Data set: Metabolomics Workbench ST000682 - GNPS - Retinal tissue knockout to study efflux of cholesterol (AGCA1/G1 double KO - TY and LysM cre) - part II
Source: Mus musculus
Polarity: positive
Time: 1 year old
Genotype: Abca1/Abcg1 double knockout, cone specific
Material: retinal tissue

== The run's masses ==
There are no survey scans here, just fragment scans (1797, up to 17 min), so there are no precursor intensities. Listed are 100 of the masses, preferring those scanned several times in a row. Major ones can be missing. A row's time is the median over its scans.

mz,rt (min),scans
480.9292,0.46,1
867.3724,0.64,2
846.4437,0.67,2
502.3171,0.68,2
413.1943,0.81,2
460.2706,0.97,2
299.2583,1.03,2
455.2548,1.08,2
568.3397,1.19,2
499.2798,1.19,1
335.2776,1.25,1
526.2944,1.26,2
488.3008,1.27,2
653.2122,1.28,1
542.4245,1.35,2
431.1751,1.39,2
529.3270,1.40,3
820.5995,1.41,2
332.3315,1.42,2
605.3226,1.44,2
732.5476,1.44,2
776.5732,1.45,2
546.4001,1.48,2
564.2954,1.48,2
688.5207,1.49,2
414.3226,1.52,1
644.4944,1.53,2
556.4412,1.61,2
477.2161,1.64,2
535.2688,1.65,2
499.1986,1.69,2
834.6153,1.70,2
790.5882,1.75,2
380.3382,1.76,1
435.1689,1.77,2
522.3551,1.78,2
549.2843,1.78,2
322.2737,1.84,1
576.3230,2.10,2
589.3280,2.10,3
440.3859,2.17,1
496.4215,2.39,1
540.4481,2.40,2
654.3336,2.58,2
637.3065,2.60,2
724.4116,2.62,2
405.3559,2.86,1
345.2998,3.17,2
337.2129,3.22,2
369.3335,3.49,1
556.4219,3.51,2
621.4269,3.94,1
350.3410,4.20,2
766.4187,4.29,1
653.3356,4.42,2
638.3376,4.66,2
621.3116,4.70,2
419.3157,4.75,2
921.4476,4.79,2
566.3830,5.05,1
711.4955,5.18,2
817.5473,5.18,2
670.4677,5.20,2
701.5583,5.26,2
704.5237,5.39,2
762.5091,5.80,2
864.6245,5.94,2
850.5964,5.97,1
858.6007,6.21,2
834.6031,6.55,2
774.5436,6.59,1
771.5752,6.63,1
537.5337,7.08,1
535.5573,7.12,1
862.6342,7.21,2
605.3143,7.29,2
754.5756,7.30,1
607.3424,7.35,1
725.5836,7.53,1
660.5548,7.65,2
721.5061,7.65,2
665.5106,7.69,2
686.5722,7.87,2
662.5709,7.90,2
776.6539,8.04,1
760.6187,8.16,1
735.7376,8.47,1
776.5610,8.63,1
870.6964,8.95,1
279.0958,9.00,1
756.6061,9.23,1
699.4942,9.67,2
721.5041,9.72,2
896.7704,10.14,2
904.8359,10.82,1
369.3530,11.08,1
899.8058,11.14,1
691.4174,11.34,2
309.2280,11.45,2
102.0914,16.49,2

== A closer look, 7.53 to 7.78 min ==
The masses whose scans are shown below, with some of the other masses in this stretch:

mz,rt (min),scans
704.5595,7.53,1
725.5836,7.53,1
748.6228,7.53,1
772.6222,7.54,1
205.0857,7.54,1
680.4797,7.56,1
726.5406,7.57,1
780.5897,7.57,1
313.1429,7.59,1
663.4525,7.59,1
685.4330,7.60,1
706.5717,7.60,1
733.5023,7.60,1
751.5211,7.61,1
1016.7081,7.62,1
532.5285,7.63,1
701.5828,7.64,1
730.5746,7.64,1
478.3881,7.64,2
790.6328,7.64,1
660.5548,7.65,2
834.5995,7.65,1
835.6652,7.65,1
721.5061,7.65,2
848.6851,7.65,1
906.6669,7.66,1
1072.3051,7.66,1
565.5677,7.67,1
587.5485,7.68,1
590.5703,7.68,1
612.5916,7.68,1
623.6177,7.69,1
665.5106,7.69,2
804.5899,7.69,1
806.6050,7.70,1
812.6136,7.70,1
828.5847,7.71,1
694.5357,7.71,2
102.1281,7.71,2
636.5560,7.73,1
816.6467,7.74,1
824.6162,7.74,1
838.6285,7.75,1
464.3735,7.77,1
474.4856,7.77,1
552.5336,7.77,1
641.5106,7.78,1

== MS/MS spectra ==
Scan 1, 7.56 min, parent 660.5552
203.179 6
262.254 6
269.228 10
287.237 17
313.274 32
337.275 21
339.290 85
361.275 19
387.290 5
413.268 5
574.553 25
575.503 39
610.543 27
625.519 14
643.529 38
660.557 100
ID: The ion is C41H74NO5+. (p = 1.00). Class: Glycerolipids.
Assigned peaks: 203.179 = C15H23+; 262.254 = C18H32N+; 269.228 = C20H29+; 287.237 = C20H31O+; 313.274 = C19H37O3+; 337.275 = C21H37O3+; 339.290 = C21H39O3+; 361.275 = C23H37O3+; 387.290 = C25H39O3+; 574.553 = C38H72NO2+ (C3H2O3 lost); 575.503 = C37H67O4+ (C4H7NO lost); 610.543 = C37H72NO5+ (C4H2 lost); 625.519 = C41H69O4+ (H2O + NH3 lost); 643.529 = C41H71O5+ (NH3 lost); 660.557 = precursor

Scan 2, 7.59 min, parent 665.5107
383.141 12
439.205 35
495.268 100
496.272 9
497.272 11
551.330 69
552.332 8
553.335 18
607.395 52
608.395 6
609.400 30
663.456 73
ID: The ion is C41H70NaO5+. This ion alone may not settle the call. Much of the strong signal is not assigned to this ion.

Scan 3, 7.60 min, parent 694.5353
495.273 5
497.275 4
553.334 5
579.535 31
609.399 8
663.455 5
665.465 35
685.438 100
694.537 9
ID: Best ion formula, uncertain: C37H77NO8P+. A better scan would help confirm this. Much of the strong signal is not assigned to this ion.

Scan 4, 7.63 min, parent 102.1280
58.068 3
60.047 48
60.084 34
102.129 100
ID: Best ion formula, uncertain: C6H16N+.

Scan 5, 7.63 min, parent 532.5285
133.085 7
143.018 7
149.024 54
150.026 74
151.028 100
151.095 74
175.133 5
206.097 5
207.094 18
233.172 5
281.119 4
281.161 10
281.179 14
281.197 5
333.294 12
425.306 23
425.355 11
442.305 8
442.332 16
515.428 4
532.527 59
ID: Best ion formula, uncertain: C32H70NO4+. A better scan would help confirm this. Much of the strong signal is not assigned to this ion.

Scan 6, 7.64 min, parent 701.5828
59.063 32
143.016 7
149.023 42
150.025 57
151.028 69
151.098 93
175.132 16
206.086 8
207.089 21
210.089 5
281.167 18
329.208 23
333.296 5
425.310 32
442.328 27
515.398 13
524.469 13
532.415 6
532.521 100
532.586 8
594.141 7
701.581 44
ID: Best ion formula, uncertain: C43H77N2O5+. This ion alone may not settle the call.

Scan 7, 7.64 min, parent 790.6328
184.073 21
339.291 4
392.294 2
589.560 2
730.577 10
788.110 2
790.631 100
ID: [M+H]+ of PC 36:0, C44H88NO8P (rule-based lipid annotation).
Assigned peaks: 184.073 = C5H15NO4P+; 339.291 = C21H39O3+; 730.577 = C41H81NO7P+ (C3H8O lost); 790.631 = precursor

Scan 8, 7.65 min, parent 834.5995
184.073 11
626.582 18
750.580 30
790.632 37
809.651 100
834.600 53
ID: Appears at about the same time as scan 7, and the two masses fit one molecule, C44H88NO8P, as [M+H]+ there and [M+2Na-H]+ here. Going by this scan only: Best ion formula, uncertain: C48H85NO8P+. Much of the strong signal is not assigned to this ion.

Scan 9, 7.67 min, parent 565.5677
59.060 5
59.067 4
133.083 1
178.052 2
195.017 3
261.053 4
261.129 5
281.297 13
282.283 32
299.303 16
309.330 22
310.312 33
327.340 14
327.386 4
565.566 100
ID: Best ion formula, uncertain: C36H73N2O2+. A better scan would help confirm this.

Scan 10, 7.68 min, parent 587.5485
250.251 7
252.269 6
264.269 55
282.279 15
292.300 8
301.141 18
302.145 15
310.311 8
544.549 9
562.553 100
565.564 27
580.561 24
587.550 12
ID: Best ion formula, uncertain: C36H72N2NaO2+. This ion alone may not settle the call. Much of the strong signal is not assigned to this ion.

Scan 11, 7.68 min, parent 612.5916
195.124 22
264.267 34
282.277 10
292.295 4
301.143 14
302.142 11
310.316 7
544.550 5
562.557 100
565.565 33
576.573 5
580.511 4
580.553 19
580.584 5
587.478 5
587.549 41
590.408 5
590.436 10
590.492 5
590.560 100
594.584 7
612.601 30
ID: Best ion formula, uncertain: C38H78NO4+. Much of the strong signal is not assigned to this ion.

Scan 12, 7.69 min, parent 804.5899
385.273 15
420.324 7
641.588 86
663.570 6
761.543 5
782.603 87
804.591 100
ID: Best ion formula, uncertain: C45H84NNaO7P+. (p = 0.83). Class: Glycerophospholipids.
Assigned peaks: 641.588 = C43H77O3+; 761.543 = C43H79NaO7P+ (C2H5N lost); 804.591 = precursor

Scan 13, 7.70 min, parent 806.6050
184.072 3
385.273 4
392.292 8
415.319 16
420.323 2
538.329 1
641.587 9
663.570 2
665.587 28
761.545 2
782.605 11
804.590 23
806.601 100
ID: The ion is C47H85NO7P+. (p = 0.95). Class: Glycerophospholipids. A better scan would help confirm this.
Assigned peaks: 184.072 = C5H15NO4P+; 392.292 = C20H43NO4P+; 415.319 = C27H43O3+; 420.323 = C22H47NO4P+; 538.329 = C29H49NO6P+; 641.587 = C43H77O3+; 665.587 = C45H77O3+; 761.545 = C45H78O7P+ (C2H7N lost); 806.601 = precursor

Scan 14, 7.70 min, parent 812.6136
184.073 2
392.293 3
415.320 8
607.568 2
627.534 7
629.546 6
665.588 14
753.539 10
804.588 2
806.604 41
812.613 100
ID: Elutes with scan 7, and the two masses fit one molecule, C44H88NO8P, as [M+H]+ there and [M+Na]+ here. That would make the ion C44H88NNaO8P+.
Assigned peaks: 753.539 = C41H79NaO8P+ (C3H9N lost); 812.613 = precursor

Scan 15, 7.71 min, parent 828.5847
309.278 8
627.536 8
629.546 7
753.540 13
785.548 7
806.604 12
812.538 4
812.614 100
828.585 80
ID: Appears at about the same time as scan 7, and the two masses fit one molecule, C44H88NO8P, as [M+H]+ there and [M+K]+ here. From this scan alone: Best ion formula, uncertain: C47H84NNaO7P+. This ion alone may not settle the call.

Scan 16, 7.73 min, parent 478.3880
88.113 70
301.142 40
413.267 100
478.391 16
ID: Best ion formula, uncertain: C29H52NO4+. A better scan would help confirm this. Much of the strong signal is not assigned to this ion.

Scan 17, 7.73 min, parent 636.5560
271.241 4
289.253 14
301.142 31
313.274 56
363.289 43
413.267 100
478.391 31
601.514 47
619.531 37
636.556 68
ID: The ion is C39H74NO5+. (p = 1.00). Class: Glycerolipids.
Assigned peaks: 271.241 = C20H31+; 289.253 = C20H33O+; 313.274 = C19H37O3+; 363.289 = C23H39O3+; 478.391 = C29H52NO4+; 619.531 = C39H71O5+ (NH3 lost); 636.556 = precursor

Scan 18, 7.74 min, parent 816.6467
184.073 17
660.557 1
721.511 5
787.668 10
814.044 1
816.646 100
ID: [M+H]+ of PC 38:1, C46H90NO8P (rule-based lipid annotation).
Assigned peaks: 184.073 = C5H15NO4P+; 816.646 = precursor

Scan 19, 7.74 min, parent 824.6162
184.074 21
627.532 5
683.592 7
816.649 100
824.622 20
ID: Best ion formula, uncertain: C47H87NO8P+. Much of the strong signal is not assigned to this ion.

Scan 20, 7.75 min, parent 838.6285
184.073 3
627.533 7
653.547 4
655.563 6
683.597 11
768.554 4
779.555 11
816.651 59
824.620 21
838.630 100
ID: Comes out with scan 18, and the two masses fit one molecule, C46H90NO8P, as [M+H]+ there and [M+Na]+ here. So this ion is probably C46H90NNaO8P+.

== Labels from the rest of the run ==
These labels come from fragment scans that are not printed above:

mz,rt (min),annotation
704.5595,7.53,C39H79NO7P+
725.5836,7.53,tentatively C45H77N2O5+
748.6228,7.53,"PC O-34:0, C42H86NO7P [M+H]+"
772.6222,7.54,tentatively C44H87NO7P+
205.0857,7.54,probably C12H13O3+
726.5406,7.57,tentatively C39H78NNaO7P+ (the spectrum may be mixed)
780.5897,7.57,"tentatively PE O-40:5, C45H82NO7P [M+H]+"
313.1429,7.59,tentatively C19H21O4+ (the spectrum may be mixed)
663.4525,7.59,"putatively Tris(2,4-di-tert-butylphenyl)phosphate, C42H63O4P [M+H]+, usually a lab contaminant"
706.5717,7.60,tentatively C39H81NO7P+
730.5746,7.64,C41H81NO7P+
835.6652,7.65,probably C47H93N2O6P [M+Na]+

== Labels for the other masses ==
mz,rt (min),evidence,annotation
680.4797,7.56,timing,"probably [M+NH4]+ of the molecule that gives 663.4525 (putatively Tris(2,4-di-tert-butylphenyl)phosphate), usually a lab contaminant"
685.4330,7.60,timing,"probably [M+Na]+ of the molecule that gives 663.4525 (putatively Tris(2,4-di-tert-butylphenyl)phosphate), usually a lab contaminant"
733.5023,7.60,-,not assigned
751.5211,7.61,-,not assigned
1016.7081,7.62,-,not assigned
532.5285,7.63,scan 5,tentatively C32H70NO4+ (the spectrum may be mixed)
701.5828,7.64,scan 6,tentatively C43H77N2O5+
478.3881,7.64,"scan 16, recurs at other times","tentatively C29H52NO4+ (the spectrum may be mixed) (perhaps background, or a peak's tail)"
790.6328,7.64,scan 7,"PC 36:0, C44H88NO8P [M+H]+"
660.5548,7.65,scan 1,C41H74NO5+
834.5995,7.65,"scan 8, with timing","tentatively C48H85NO8P+ (the spectrum may be mixed), though it may just be [M+2Na-H]+ of the molecule that gives 790.6328 (PC 36:0)"
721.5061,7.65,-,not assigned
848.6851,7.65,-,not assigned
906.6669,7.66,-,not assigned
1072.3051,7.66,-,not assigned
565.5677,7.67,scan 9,tentatively C36H73N2O2+
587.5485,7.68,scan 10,tentatively C36H72N2NaO2+ (the spectrum may be mixed)
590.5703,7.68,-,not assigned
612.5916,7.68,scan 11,tentatively C38H78NO4+ (the spectrum may be mixed)
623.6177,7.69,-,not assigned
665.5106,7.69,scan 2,probably C41H70NaO5+ (the spectrum may be mixed)
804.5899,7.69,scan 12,tentatively C45H84NNaO7P+
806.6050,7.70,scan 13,probably C47H85NO7P+
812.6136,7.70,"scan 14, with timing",probably [M+Na]+ of the molecule that gives 790.6328 (PC 36:0)
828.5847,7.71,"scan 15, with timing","tentatively C47H84NNaO7P+, though it may just be [M+K]+ of the molecule that gives 790.6328 (PC 36:0)"
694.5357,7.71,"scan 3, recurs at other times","tentatively C37H77NO8P+ (the spectrum may be mixed) (perhaps background, or a peak's tail)"
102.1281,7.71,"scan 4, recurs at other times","tentatively C6H16N+ (perhaps background, or a peak's tail)"
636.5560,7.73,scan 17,C39H74NO5+
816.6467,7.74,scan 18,"PC 38:1, C46H90NO8P [M+H]+"
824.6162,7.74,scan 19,tentatively C47H87NO8P+ (the spectrum may be mixed)
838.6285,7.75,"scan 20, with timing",probably [M+Na]+ of the molecule that gives 816.6467 (PC 38:1)
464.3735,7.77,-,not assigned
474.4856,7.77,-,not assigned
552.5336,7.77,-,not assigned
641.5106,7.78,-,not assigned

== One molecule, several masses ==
- At 7.59 min, 3 masses probably come from one molecule, putatively Tris(2,4-di-tert-butylphenyl)phosphate (C42H63O4P), usually a lab contaminant: 663.4525 [M+H]+, 685.4330 [M+Na]+ and 680.4797 [M+NH4]+.
- At 7.64 min, 2 masses probably come from one molecule, PC 36:0 (C44H88NO8P): 790.6328 [M+H]+ and 812.6136 [M+Na]+.
- At 7.74 min, 2 masses probably come from one molecule, PC 38:1 (C46H90NO8P): 816.6467 [M+H]+ and 838.6285 [M+Na]+.